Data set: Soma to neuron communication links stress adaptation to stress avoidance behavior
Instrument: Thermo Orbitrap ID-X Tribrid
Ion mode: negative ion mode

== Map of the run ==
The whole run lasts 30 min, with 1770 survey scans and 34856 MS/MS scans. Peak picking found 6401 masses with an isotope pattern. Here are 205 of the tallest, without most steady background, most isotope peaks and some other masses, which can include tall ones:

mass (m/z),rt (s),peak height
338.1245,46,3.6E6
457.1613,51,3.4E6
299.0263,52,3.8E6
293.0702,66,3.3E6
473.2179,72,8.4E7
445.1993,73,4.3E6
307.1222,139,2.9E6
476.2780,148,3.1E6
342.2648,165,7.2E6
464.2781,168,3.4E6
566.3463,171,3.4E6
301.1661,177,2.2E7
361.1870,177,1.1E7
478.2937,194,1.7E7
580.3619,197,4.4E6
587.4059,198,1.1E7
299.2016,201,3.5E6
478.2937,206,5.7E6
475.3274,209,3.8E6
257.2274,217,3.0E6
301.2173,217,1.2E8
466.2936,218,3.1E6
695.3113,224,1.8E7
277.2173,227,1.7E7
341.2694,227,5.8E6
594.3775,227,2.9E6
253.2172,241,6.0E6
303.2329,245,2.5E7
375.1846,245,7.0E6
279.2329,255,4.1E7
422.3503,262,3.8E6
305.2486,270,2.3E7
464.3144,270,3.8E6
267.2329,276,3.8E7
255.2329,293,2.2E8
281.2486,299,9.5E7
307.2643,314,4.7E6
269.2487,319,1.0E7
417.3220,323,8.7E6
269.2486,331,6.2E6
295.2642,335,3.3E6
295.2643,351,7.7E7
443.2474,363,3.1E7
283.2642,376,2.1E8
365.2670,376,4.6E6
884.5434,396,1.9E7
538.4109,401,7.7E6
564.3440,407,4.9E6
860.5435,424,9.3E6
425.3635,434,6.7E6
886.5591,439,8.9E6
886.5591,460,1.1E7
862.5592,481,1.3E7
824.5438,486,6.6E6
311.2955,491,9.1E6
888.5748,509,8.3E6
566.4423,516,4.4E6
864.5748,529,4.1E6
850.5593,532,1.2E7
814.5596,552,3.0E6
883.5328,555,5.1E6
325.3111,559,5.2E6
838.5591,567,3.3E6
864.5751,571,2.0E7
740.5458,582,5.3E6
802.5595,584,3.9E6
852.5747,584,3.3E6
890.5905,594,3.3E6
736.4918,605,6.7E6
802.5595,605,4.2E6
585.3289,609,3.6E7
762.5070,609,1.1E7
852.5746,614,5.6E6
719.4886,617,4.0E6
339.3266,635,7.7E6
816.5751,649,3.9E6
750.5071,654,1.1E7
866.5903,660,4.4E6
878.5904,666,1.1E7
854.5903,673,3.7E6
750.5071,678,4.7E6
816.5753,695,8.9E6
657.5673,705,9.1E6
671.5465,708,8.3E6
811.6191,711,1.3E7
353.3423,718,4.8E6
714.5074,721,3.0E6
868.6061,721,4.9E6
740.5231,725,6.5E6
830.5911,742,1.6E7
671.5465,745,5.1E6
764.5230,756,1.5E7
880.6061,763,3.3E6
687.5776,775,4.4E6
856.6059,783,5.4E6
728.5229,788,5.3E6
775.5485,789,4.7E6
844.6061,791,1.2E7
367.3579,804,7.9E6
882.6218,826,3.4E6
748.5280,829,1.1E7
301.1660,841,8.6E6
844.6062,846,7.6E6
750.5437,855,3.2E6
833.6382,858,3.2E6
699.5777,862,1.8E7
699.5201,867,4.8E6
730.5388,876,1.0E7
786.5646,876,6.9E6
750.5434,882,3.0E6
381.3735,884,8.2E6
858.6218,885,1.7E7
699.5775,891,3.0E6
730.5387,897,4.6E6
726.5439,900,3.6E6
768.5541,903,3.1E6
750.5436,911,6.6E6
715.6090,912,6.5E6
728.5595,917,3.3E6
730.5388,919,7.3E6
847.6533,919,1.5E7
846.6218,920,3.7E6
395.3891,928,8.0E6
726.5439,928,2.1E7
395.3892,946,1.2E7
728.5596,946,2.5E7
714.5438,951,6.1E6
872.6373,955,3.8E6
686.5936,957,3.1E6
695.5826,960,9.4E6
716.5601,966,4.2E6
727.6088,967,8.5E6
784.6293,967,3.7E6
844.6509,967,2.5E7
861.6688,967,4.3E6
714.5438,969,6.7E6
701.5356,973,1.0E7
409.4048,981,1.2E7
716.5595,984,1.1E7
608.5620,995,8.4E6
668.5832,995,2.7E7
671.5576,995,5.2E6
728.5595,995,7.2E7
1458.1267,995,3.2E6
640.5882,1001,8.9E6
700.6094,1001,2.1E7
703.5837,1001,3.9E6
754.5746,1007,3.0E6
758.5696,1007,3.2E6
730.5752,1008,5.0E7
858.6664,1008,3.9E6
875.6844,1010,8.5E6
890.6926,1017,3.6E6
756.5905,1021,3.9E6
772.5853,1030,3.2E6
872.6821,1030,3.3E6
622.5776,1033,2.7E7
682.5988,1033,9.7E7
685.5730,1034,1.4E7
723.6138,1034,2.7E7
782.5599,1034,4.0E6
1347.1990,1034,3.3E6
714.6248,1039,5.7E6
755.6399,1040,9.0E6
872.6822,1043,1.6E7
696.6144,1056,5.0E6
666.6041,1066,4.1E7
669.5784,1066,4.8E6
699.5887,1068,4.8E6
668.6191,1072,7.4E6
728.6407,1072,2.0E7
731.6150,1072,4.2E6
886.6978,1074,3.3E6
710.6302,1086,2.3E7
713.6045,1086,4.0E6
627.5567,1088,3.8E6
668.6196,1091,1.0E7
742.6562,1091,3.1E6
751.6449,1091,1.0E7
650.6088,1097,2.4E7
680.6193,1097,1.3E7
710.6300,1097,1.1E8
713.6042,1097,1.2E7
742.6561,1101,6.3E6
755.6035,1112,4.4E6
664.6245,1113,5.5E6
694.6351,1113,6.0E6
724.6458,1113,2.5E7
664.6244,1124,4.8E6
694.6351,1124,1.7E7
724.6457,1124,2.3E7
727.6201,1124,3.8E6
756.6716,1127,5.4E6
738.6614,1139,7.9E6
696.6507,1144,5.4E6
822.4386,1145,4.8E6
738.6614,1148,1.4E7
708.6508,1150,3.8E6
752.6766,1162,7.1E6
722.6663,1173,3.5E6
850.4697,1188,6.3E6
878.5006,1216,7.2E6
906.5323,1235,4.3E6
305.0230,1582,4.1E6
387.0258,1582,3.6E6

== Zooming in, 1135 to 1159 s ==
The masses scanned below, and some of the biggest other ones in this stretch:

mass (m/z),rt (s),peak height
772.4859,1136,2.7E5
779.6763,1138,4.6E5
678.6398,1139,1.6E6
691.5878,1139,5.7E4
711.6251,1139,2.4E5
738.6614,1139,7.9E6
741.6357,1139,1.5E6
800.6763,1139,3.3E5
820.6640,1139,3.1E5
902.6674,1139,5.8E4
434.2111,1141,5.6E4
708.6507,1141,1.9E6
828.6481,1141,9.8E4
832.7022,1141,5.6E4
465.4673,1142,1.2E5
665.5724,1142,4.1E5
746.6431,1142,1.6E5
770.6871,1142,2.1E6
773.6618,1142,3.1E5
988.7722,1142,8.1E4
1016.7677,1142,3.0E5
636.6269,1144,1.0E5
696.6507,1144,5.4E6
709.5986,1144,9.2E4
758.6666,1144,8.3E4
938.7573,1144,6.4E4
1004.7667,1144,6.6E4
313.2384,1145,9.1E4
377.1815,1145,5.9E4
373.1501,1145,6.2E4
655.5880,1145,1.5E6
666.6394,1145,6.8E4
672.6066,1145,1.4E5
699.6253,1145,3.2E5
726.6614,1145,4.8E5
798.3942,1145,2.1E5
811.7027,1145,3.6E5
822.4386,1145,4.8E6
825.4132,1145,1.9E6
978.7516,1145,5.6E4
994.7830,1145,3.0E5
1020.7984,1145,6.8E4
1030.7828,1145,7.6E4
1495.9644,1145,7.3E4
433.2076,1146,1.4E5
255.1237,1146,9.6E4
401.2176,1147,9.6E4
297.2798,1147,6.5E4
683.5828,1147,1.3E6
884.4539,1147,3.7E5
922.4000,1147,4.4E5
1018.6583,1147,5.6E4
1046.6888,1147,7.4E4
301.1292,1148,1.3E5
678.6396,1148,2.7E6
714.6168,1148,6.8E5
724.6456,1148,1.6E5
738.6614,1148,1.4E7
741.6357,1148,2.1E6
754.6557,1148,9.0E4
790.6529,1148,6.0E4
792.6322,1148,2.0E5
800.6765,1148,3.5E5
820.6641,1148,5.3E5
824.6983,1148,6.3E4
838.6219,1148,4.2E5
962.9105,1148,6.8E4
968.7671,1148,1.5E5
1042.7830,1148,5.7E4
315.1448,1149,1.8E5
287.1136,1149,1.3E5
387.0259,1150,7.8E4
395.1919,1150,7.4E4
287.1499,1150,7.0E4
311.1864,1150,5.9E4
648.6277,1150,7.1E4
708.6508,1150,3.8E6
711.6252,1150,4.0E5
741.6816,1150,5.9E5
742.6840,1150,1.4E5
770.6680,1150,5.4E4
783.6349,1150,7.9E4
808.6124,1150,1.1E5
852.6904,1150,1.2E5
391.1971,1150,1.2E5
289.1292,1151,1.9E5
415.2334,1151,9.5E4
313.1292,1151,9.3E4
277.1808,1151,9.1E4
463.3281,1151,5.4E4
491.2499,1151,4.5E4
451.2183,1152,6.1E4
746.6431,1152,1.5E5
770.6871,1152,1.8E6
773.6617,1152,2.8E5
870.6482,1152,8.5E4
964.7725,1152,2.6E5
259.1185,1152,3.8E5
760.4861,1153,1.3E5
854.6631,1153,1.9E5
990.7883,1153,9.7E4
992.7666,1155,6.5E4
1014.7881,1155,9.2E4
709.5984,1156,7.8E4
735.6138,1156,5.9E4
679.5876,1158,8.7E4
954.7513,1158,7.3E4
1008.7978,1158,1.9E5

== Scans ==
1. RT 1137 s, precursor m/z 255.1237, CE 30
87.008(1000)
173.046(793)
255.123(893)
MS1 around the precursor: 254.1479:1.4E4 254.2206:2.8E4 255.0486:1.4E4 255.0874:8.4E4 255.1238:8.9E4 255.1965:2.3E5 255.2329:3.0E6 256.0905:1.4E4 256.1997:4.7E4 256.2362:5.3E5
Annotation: Best ion formula, uncertain: C13H19O5-. (p = 0.83) The spectrum may be mixed.
Annotated peaks:
87.008 C3H3O3-
173.046 C7H9O5- loss of C6H10
255.123 C13H19O5- precursor

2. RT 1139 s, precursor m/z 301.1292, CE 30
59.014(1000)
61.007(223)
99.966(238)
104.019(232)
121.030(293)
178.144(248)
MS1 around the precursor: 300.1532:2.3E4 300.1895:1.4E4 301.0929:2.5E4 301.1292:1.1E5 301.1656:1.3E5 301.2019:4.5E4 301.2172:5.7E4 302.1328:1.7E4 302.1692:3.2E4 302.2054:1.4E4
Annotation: Best ion formula, uncertain: C14H21O7-. This scan alone may not settle the call. (p = 0.83) The spectrum may be mixed.
Annotated peaks:
59.014 C2H3O2-
121.030 C7H5O2-

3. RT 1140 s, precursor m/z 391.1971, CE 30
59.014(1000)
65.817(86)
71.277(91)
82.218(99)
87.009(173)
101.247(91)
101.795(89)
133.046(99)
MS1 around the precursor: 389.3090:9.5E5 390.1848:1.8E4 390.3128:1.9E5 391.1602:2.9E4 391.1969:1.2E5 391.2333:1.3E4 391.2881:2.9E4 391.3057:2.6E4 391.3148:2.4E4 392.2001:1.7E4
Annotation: Composition C18H31O9-; not identified further. This scan alone may not settle the call. (p = 0.96) The spectrum may be mixed.
Annotated peaks:
59.014 C2H3O2-
87.009 C3H3O3-

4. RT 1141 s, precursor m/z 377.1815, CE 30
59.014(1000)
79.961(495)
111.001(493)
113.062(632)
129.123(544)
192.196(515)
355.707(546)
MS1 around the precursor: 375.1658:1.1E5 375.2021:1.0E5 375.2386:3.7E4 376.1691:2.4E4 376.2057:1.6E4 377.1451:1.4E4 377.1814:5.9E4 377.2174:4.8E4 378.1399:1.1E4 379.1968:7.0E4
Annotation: Best ion formula, uncertain: C17H29O9-. This scan alone may not settle the call. Much of the strong signal is not assigned to this ion. The spectrum may be mixed.

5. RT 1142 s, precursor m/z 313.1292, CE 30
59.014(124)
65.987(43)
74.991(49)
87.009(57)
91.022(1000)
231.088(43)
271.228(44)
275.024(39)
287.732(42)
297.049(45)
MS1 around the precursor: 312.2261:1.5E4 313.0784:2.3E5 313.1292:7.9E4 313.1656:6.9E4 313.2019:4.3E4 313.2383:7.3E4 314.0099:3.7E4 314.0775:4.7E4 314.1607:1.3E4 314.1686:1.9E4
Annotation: Best ion formula, uncertain: C15H21O7-. Another ion of the same compound would help confirm this. Much of the strong signal is not assigned to this ion. The spectrum may be mixed.

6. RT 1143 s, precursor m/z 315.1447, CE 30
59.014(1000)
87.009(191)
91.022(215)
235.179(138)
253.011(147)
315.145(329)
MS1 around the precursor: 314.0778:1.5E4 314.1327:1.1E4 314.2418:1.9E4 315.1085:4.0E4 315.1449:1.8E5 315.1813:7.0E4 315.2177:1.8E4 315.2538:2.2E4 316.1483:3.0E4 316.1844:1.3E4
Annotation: Best ion formula, uncertain: C15H23O7-. (p = 0.64).
Annotated peaks:
59.014 C2H3O2-
87.009 C3H3O3-
315.145 C15H23O7- precursor

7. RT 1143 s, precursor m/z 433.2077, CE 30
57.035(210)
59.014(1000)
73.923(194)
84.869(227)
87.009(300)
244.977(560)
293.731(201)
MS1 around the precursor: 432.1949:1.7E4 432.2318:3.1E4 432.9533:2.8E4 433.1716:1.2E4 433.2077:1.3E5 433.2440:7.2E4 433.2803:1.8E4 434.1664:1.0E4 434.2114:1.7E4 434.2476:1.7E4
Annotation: Best ion formula, uncertain: C20H33O10-. This scan alone may not settle the call. (p = 0.85) The spectrum may be mixed.
Annotated peaks:
57.035 C3H5O-
59.014 C2H3O2-
87.009 C3H3O3-

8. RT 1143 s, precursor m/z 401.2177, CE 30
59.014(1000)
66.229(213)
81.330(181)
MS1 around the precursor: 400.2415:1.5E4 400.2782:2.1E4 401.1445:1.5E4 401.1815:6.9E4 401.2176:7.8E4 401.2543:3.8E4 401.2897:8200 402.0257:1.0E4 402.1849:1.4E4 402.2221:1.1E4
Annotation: Composition C20H33O8-; not identified further. This scan alone may not settle the call. (p = 0.94) The spectrum may be mixed.
Annotated peaks:
59.014 C2H3O2-

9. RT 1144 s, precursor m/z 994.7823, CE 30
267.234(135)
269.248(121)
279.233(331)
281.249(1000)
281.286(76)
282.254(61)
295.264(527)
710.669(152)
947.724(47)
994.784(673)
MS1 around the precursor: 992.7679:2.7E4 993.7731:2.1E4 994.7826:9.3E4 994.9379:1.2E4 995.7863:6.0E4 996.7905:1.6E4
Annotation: Best ion formula, uncertain: C58H109NO9P-. (p = 0.64).
Ranked candidates for C58H110NO9P [M-H]-:
CCCCCCCC=CCCCCCCCC(=O)OCC(COP(=O)(O)OCCNC(=O)CCCCCCCCCCCCCCCCC)OC(=O)CCCCCCCC=CCCCCCCCC (in silico) (0.11)
CCCCCCCC=CCCCCCCCC(=O)OC(COC(=O)CCCCCCCC=CCCCCCCCC)COP(=O)(O)OCCNC(=O)CCCCCCCCCCCCCCCCC (in silico) (0.04)
none of these (0.85)
Annotated peaks:
267.234 C17H31O2-
279.233 C18H31O2-
281.249 C18H33O2-
281.286 C19H37O-
295.264 C19H35O2-
994.784 C58H109NO9P- precursor

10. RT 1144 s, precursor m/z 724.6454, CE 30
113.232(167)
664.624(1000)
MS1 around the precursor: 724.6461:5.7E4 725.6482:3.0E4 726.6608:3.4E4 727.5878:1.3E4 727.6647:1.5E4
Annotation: Composition C44H86NO6-; not identified further. This scan alone may not settle the call. (p = 0.96).
Annotated peaks:
664.624 C42H82NO4- loss of C2H4O2

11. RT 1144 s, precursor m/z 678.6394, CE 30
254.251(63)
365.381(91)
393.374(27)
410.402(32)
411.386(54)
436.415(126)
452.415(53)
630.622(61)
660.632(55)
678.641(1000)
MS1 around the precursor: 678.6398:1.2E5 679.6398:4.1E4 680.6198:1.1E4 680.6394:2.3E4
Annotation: Comes out with scan 10, and together they fit one molecule, C43H85NO4, as [M+HCOO]- there and [M-H]- here. So this ion is probably C43H84NO4-.

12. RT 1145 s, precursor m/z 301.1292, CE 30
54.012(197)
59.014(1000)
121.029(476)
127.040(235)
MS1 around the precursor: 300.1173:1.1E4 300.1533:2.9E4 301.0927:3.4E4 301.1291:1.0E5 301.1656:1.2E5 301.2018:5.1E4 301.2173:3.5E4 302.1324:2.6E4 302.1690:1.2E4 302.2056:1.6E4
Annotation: Composition C14H21O7-; not identified further. (p = 0.90).
Annotated peaks:
59.014 C2H3O2-
121.029 C7H5O2-
127.040 C6H7O3-

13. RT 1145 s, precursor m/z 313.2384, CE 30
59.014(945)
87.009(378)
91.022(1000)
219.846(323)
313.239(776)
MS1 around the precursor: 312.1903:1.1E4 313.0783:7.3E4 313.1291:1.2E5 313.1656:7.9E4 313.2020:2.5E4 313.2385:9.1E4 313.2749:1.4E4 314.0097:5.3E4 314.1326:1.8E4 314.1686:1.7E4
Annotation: Best ion formula, uncertain: C18H33O4-. The spectrum may be mixed.

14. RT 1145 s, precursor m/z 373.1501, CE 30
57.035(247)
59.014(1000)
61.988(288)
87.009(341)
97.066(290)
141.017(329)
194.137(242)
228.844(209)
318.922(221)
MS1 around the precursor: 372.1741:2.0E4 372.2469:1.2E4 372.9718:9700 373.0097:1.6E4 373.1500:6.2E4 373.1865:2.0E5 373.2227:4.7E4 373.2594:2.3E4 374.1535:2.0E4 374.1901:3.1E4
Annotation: Best ion formula, uncertain: C17H25O9-. This scan alone may not settle the call. (p = 0.86) The spectrum may be mixed.
Annotated peaks:
57.035 C3H5O-
59.014 C2H3O2-
87.009 C3H3O3-
97.066 C6H9O-

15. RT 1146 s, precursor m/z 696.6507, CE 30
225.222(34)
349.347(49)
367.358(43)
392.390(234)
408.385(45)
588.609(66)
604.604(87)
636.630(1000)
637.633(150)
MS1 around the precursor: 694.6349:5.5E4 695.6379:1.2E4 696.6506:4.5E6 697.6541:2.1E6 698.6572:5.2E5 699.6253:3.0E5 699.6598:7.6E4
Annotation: [M+CH3COO]- of Cer 41:0;O2, C41H83NO3. (p = 0.97).
Annotated peaks:
349.347 C24H45O-
367.358 C24H47O2-
392.390 C26H50NO-
408.385 C26H50NO2-
588.609 C40H78NO-
604.604 C40H78NO2- loss of C3H8O3
636.630 C41H82NO3- loss of C2H4O2

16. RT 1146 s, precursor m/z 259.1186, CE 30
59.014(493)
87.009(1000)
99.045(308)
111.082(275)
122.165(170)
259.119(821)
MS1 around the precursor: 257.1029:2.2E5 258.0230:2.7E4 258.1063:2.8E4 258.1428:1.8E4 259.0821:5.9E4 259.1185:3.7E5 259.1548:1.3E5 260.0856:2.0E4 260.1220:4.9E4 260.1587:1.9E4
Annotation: Composition C12H19O6-; not identified further. (p = 0.97).
Annotated peaks:
59.014 C2H3O2-
87.009 C3H3O3-
99.045 C5H7O2-
111.082 C7H11O-
259.119 C12H19O6- precursor

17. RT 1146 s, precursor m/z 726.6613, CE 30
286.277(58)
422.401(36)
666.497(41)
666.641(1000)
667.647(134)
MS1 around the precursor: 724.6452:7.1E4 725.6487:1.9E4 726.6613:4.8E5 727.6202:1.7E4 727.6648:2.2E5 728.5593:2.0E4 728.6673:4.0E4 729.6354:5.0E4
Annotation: Ion C44H88NO6-, likely [M+CH3COO]- of C42H85NO4; structure open. (p = 0.99). Likely class: Sphingolipids.
Annotated peaks:
666.641 C42H84NO4- loss of C2H4O2

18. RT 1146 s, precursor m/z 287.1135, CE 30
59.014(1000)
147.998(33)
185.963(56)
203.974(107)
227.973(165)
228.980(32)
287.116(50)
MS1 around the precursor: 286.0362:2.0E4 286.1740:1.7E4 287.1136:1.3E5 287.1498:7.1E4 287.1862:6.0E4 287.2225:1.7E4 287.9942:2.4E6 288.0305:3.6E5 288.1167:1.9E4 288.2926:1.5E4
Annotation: Best ion formula, uncertain: C13H19O7-. The call may need more than this one scan. (p = 0.74) The spectrum may be mixed.
Annotated peaks:
59.014 C2H3O2-
287.116 C13H19O7- precursor

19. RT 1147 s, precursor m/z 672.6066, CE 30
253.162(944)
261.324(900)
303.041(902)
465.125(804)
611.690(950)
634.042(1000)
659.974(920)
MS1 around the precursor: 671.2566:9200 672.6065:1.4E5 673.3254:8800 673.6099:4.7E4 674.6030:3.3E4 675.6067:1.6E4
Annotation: Elutes with scan 15, and together they fit one molecule, C41H83NO3, as [M+CH3COO]- there and [M+Cl]- here. So this ion is probably C41H83ClNO3-.

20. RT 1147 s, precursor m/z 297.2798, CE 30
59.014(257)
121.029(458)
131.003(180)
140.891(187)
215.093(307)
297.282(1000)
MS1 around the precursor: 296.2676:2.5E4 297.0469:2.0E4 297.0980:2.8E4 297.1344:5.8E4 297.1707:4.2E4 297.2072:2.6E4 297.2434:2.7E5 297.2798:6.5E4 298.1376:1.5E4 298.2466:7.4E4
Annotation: Best ion formula, uncertain: C19H37O2-. The spectrum may be mixed.

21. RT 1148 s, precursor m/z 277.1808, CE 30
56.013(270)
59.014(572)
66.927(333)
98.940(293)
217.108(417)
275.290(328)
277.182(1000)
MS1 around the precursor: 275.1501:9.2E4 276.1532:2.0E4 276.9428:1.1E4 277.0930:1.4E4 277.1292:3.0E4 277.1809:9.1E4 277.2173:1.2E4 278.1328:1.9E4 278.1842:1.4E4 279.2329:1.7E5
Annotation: Best ion formula, uncertain: C17H25O3-. Much of the strong signal is not assigned to this ion.

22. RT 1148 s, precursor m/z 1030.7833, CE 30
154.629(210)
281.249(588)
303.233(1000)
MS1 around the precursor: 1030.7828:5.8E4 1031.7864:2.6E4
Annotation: Best ion formula, uncertain: C61H109NO9P-. (p = 0.66).
Annotated peaks:
281.249 C18H33O2-
303.233 C20H31O2-

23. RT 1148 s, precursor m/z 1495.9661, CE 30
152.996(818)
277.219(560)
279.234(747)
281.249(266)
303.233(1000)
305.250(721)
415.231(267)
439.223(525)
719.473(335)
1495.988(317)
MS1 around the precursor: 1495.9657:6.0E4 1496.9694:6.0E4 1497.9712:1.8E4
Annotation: Best ion formula, uncertain: C85H141O17P2-. (p = 0.63). Likely class: Glycerophospholipids.
Annotated peaks:
152.996 C3H6O5P-
279.234 C18H31O2-
281.249 C18H33O2-
303.233 C20H31O2-
439.223 C16H41O9P2-

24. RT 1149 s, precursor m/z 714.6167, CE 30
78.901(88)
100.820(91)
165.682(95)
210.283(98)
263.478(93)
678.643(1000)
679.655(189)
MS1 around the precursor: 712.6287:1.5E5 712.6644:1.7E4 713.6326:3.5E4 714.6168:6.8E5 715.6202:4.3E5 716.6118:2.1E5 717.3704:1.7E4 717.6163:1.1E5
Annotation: Appears at about the same time as scan 11, and the two masses fit one molecule, C43H85NO4, as [M-H]- there and [M+Cl]- here. The ion is then C43H85ClNO4-.

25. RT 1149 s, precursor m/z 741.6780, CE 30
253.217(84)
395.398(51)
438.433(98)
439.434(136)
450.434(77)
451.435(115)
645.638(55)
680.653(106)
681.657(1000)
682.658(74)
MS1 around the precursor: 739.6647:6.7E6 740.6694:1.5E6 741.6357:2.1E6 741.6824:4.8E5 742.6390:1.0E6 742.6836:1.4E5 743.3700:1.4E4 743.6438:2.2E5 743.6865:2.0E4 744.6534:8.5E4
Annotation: Best ion formula, uncertain: C45H90NO6-. The selected precursor is its M+1 isotope peak. The spectrum may be mixed.

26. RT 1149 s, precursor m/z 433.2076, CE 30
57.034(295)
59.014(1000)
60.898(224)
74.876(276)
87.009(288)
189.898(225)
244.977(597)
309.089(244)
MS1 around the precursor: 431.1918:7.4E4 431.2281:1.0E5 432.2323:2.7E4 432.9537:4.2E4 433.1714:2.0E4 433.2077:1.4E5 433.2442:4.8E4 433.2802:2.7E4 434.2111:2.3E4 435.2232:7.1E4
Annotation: Best ion formula, uncertain: C20H33O10-. This scan alone may not settle the call. (p = 0.85).
Annotated peaks:
57.034 C3H5O-
59.014 C2H3O2-
87.009 C3H3O3-

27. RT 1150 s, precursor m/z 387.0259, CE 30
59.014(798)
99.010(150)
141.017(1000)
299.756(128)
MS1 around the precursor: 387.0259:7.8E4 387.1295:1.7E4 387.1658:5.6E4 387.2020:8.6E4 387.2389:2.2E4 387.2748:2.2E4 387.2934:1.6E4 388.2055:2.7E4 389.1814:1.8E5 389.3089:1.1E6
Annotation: Likely salt cluster ion: C10H15O10Na4-. This scan alone may not settle the call. (p = 0.86) The spectrum may be mixed.

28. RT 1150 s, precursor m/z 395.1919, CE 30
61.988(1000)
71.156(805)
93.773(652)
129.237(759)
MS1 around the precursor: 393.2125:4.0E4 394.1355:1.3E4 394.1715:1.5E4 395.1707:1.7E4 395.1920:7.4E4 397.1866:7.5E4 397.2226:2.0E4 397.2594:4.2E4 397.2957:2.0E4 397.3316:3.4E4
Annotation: Best ion formula, uncertain: C17H31O10-. Another ion of the same compound would help confirm this. Much of the strong signal is not assigned to this ion.

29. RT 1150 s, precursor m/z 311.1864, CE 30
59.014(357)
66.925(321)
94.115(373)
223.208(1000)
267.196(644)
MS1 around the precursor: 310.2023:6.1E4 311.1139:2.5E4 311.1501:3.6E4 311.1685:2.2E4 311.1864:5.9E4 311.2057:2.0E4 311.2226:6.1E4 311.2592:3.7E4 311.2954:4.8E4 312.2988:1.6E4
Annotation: Best ion formula, uncertain: C17H27O5-. This scan alone may not settle the call. The spectrum may be mixed.

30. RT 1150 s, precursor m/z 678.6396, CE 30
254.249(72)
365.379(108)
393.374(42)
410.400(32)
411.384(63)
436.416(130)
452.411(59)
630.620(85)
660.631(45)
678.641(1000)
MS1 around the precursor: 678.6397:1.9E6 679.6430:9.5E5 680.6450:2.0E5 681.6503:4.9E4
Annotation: Elutes with scan 10, and together they fit one molecule, C43H85NO4, as [M+HCOO]- there and [M-H]- here. So this ion is probably C43H84NO4-.
Annotated peaks:
254.249 C16H32NO-
365.379 C25H49O-
393.374 C26H49O2-
410.400 C26H52NO2-
411.384 C26H51O3-
436.416 C28H54NO2-
452.411 C28H54NO3-
630.620 C42H80NO2- loss of CH4O2
660.631 C43H82NO3- loss of H2O
678.641 C43H84NO4- precursor

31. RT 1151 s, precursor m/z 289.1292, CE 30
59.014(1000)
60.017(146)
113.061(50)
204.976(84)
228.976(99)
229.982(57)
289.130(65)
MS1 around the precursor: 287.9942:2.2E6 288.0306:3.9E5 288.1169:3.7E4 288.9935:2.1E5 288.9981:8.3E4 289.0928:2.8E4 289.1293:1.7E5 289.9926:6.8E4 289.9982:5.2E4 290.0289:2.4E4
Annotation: Best ion formula, uncertain: C13H21O7-. This scan alone may not settle the call. (p = 0.79) The spectrum may be mixed.
Annotated peaks:
59.014 C2H3O2-
113.061 C6H9O2-
289.130 C13H21O7- precursor

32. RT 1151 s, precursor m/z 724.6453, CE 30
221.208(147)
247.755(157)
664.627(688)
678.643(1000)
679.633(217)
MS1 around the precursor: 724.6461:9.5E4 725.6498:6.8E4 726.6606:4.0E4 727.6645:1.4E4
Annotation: Comes out with scan 11, and together they fit one molecule, C43H85NO4, as [M-H]- there and [M+HCOO]- here. That would make the ion C44H86NO6-.

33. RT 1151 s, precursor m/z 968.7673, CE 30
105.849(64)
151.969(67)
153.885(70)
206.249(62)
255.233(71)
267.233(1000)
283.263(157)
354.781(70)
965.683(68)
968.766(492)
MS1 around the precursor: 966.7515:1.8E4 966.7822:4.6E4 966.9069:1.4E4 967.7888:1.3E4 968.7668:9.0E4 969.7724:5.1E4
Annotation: Best ion formula, uncertain: C56H107NO9P-. (p = 0.69). Likely class: Glycerophospholipids. This scan alone may not settle the call.
Annotated peaks:
255.233 C16H31O2-
267.233 C17H31O2-
968.766 C56H107NO9P- precursor

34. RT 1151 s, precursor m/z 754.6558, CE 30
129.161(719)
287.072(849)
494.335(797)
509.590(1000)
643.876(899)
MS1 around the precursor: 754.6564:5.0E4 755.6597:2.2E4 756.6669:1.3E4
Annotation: Best ion formula, uncertain: C45H88NO7-. Another ion of the same compound would help confirm this. Much of the strong signal is not assigned to this ion.

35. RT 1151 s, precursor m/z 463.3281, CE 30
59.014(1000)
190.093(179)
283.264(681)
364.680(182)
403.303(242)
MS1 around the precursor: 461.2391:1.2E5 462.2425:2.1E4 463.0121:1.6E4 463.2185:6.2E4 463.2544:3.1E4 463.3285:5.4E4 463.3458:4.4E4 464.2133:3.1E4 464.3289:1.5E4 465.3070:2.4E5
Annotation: Composition C24H47O8-; not identified further. Another ion of the same compound would help confirm this. (p = 0.91).
Annotated peaks:
59.014 C2H3O2-
283.264 C18H35O2-

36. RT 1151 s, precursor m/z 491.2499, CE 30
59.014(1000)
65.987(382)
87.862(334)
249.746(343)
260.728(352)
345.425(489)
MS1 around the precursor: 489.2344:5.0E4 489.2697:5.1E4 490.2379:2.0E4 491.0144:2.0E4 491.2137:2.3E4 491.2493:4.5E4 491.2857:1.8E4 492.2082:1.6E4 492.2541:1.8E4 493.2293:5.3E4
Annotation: Best ion formula, uncertain: C23H39O11-. Another ion of the same compound would help confirm this. Much of the strong signal is not assigned to this ion. The spectrum may be mixed.

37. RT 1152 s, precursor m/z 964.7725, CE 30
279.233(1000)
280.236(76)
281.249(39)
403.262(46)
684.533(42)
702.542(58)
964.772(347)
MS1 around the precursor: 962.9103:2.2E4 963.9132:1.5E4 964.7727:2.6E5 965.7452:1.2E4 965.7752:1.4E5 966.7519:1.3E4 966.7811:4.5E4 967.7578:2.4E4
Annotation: Tentatively CCCCCC=CCC=CCCCCCCCC(=O)OC(COC=CCCCCCCCCCCCCCCCCCC)COP(=O)(O)OCCNC(=O)CCCCCCCCCCCCC or a related isomer (C57H108NO8P, [M-H]-). (p = 0.53). Likely class: Glycerophospholipids.
Annotated peaks:
279.233 C18H31O2-
403.262 C21H40O5P-
684.533 C39H75NO6P-
964.772 C57H107NO8P- precursor

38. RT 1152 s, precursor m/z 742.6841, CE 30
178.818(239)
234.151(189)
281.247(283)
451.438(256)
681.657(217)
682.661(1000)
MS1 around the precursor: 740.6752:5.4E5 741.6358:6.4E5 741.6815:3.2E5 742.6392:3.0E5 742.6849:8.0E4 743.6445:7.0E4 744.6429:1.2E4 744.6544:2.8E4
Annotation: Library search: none. Candidate ion formulas, none certain: C47H88N3O3-, score 0.11. The spectrum may be mixed.

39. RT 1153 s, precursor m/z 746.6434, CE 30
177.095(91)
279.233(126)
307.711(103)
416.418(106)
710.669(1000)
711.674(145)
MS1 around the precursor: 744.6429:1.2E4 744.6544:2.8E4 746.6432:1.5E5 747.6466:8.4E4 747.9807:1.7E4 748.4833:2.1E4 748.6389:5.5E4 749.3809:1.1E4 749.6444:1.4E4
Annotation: Likely the lipid Cer 44:0;O4 (C44H89NO5, [M+Cl]-). This scan alone may not settle the call. (p = 0.79).
Annotated peaks:
279.233 C18H31O2-
710.669 C44H88NO5- loss of HCl

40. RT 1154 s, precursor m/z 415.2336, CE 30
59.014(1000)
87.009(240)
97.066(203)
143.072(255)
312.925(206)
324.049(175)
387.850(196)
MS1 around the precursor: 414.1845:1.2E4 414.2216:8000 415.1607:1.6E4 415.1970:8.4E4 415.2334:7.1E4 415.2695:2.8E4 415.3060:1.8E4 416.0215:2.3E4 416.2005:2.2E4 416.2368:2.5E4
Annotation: Composition C21H35O8-; not identified further. (p = 0.98).
Annotated peaks:
59.014 C2H3O2-
87.009 C3H3O3-
97.066 C6H9O-
143.072 C7H11O3-

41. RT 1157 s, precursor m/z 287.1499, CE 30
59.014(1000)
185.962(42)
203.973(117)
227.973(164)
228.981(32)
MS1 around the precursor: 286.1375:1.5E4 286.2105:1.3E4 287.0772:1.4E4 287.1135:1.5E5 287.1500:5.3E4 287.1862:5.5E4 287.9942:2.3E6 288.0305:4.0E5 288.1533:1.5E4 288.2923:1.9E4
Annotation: Best ion formula, uncertain: C14H23O6-. (p = 0.57) The spectrum may be mixed.
Annotated peaks:
59.014 C2H3O2-

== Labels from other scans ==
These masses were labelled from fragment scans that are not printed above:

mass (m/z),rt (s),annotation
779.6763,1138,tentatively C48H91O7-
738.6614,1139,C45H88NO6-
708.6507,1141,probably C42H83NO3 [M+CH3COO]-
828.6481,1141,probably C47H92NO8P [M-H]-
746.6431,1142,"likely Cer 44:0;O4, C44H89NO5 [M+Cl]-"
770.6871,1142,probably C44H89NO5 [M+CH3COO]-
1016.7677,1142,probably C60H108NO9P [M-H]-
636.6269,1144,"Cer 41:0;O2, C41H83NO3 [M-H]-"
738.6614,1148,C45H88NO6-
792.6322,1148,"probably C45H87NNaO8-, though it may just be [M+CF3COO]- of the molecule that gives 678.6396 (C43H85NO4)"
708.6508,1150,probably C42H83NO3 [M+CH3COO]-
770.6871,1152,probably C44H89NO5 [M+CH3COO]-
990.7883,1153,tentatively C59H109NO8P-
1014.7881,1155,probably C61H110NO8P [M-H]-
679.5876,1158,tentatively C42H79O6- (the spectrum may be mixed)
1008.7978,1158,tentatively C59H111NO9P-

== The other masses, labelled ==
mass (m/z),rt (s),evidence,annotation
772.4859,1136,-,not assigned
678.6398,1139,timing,probably [M-H]- of the molecule that gives 738.6614 (C43H85NO4)
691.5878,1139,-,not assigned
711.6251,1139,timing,probably [M+NO3]- of the molecule that gives 708.6507 (C42H83NO3)
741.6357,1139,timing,probably [M+NO3]- of the molecule that gives 738.6614 (C43H85NO4)
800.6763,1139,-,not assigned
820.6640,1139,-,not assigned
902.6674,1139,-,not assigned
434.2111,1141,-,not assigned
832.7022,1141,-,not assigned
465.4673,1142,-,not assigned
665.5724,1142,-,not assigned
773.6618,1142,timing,probably [M+NO3]- of the molecule that gives 746.6431 (likely Cer 44:0;O4)
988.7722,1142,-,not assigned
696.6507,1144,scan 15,"Cer 41:0;O2, C41H83NO3 [M+CH3COO]-"
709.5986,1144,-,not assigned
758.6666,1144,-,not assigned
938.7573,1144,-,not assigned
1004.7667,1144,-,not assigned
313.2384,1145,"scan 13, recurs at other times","tentatively C18H33O4- (the spectrum may be mixed) (perhaps background, or a peak's tail)"
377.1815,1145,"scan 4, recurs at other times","tentatively C17H29O9- (the spectrum may be mixed) (perhaps background, or a peak's tail)"
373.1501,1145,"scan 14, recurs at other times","tentatively C17H25O9- (the spectrum may be mixed) (perhaps background, or a peak's tail)"
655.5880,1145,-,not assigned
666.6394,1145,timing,probably [M-H]- of the molecule that gives 726.6614 (C42H85NO4)
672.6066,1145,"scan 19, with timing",probably [M+Cl]- of the molecule that gives 696.6507 (Cer 41:0;O2)
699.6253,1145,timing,probably [M+NO3]- of the molecule that gives 696.6507 (Cer 41:0;O2)
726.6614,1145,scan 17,probably C42H85NO4 [M+CH3COO]-
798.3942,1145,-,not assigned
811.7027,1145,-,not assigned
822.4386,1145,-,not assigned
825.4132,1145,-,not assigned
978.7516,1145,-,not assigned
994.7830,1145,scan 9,tentatively C58H109NO9P-
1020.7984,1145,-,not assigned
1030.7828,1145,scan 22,tentatively C61H109NO9P-
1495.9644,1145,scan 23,tentatively C85H141O17P2-
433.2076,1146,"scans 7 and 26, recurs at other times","tentatively C20H33O10- (the spectrum may be mixed) (perhaps background, or a peak's tail)"
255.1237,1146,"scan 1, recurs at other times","tentatively C13H19O5- (the spectrum may be mixed) (perhaps background, or a peak's tail)"
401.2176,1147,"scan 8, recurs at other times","probably C20H33O8- (the spectrum may be mixed) (perhaps background, or a peak's tail)"
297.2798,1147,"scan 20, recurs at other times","tentatively C19H37O2- (the spectrum may be mixed) (perhaps background, or a peak's tail)"
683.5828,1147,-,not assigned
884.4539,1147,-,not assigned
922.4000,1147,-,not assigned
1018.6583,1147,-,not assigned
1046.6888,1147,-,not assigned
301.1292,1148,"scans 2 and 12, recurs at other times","tentatively C14H21O7- (the spectrum may be mixed) (perhaps background, or a peak's tail)"
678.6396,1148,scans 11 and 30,probably C43H85NO4 [M-H]-
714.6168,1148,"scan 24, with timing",probably [M+Cl]- of the molecule that gives 678.6396 (C43H85NO4)
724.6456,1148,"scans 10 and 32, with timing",probably [M+HCOO]- of the molecule that gives 678.6396 (C43H85NO4)
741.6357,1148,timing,probably [M+NO3]- of the molecule that gives 678.6396 (C43H85NO4)
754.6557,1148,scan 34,"tentatively C45H88NO7- (the spectrum may be mixed), which with 790.6529 fits [M+HCOO]- of C44H87NO5"
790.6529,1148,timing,probably [M-H+CH3COONa]- of the molecule that gives 754.6557 (tentatively C44H87NO5)
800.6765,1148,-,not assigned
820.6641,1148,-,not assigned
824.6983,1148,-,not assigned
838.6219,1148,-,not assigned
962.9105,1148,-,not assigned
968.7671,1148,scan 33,tentatively C56H107NO9P-
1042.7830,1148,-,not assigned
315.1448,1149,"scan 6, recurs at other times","tentatively C15H23O7- (perhaps background, or a peak's tail)"
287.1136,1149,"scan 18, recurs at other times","tentatively C13H19O7- (the spectrum may be mixed) (perhaps background, or a peak's tail)"
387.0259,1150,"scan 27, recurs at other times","probably a salt cluster ion (perhaps background, or a peak's tail)"
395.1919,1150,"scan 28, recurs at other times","tentatively C17H31O10- (the spectrum may be mixed) (perhaps background, or a peak's tail)"
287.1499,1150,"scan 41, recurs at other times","tentatively C14H23O6- (the spectrum may be mixed) (perhaps background, or a peak's tail)"
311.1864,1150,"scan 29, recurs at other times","tentatively C17H27O5- (the spectrum may be mixed) (perhaps background, or a peak's tail)"
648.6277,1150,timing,probably [M-H]- of the molecule that gives 708.6508 (C42H83NO3)
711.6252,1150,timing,probably [M+NO3]- of the molecule that gives 708.6508 (C42H83NO3)
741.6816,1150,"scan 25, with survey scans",probably an isotope peak of 738.6614
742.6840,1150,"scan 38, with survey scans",probably an isotope peak of 738.6614
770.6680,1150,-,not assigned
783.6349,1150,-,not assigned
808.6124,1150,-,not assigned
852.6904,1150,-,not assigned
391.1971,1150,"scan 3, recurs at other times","probably C18H31O9- (the spectrum may be mixed) (perhaps background, or a peak's tail)"
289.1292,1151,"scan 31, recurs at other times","tentatively C13H21O7- (the spectrum may be mixed) (perhaps background, or a peak's tail)"
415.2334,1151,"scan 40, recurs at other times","C21H35O8- (perhaps background, or a peak's tail)"
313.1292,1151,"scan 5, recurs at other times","tentatively C15H21O7- (the spectrum may be mixed) (perhaps background, or a peak's tail)"
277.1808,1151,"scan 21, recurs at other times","tentatively C17H25O3- (the spectrum may be mixed) (perhaps background, or a peak's tail)"
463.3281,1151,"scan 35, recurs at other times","probably C24H47O8- (perhaps background, or a peak's tail)"
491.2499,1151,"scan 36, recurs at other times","tentatively C23H39O11- (the spectrum may be mixed) (perhaps background, or a peak's tail)"
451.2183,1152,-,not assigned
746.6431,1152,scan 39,"likely Cer 44:0;O4, C44H89NO5 [M+Cl]-"
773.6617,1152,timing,probably [M+NO3]- of the molecule that gives 746.6431 (likely Cer 44:0;O4)
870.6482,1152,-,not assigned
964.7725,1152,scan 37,"tentatively CCCCCC=CCC=CCCCCCCCC(=O)OC(COC=CCCCCCCCCCCCCCCCCCC)COP(=O)(O)OCCNC(=O)CCCCCCCCCCCCC or an isomer, C57H108NO8P [M-H]-"
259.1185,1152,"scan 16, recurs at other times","C12H19O6- (perhaps background, or a peak's tail)"
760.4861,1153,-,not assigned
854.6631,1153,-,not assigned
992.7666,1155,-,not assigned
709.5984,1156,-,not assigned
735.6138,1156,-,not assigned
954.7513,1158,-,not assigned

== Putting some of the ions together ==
- At 1139 s, 3 masses probably come from one molecule, C43H85NO4: 738.6614 [M+CH3COO]-, 678.6398 [M-H]- and 741.6357 [M+NO3]-.
- At 1141 s, 2 masses probably come from one molecule, C42H83NO3: 708.6507 [M+CH3COO]- and 711.6251 [M+NO3]-.
- At 1142 s, 2 masses probably come from one molecule, likely Cer 44:0;O4 (C44H89NO5): 746.6431 [M+Cl]- and 773.6618 [M+NO3]-.
- At 1144 s, 3 masses probably come from one molecule, Cer 41:0;O2 (C41H83NO3): 696.6507 [M+CH3COO]-, 672.6066 [M+Cl]- and 699.6253 [M+NO3]-.
- At 1145 s, 2 masses probably come from one molecule, C42H85NO4: 726.6614 [M+CH3COO]- and 666.6394 [M-H]-.
- At 1148 s, 4 masses probably come from one molecule, C43H85NO4: 678.6396 [M-H]-, 724.6456 [M+HCOO]-, 714.6168 [M+Cl]- and 741.6357 [M+NO3]-.
- At 1148 s, 2 masses probably come from one molecule, C44H87NO5: 754.6557 [M+HCOO]- and 790.6529 [M-H+CH3COONa]-.
- At 1150 s, 3 masses probably come from one molecule, C42H83NO3: 708.6508 [M+CH3COO]-, 648.6277 [M-H]- and 711.6252 [M+NO3]-.
- At 1152 s, 2 masses probably come from one molecule, likely Cer 44:0;O4 (C44H89NO5): 746.6431 [M+Cl]- and 773.6617 [M+NO3]-.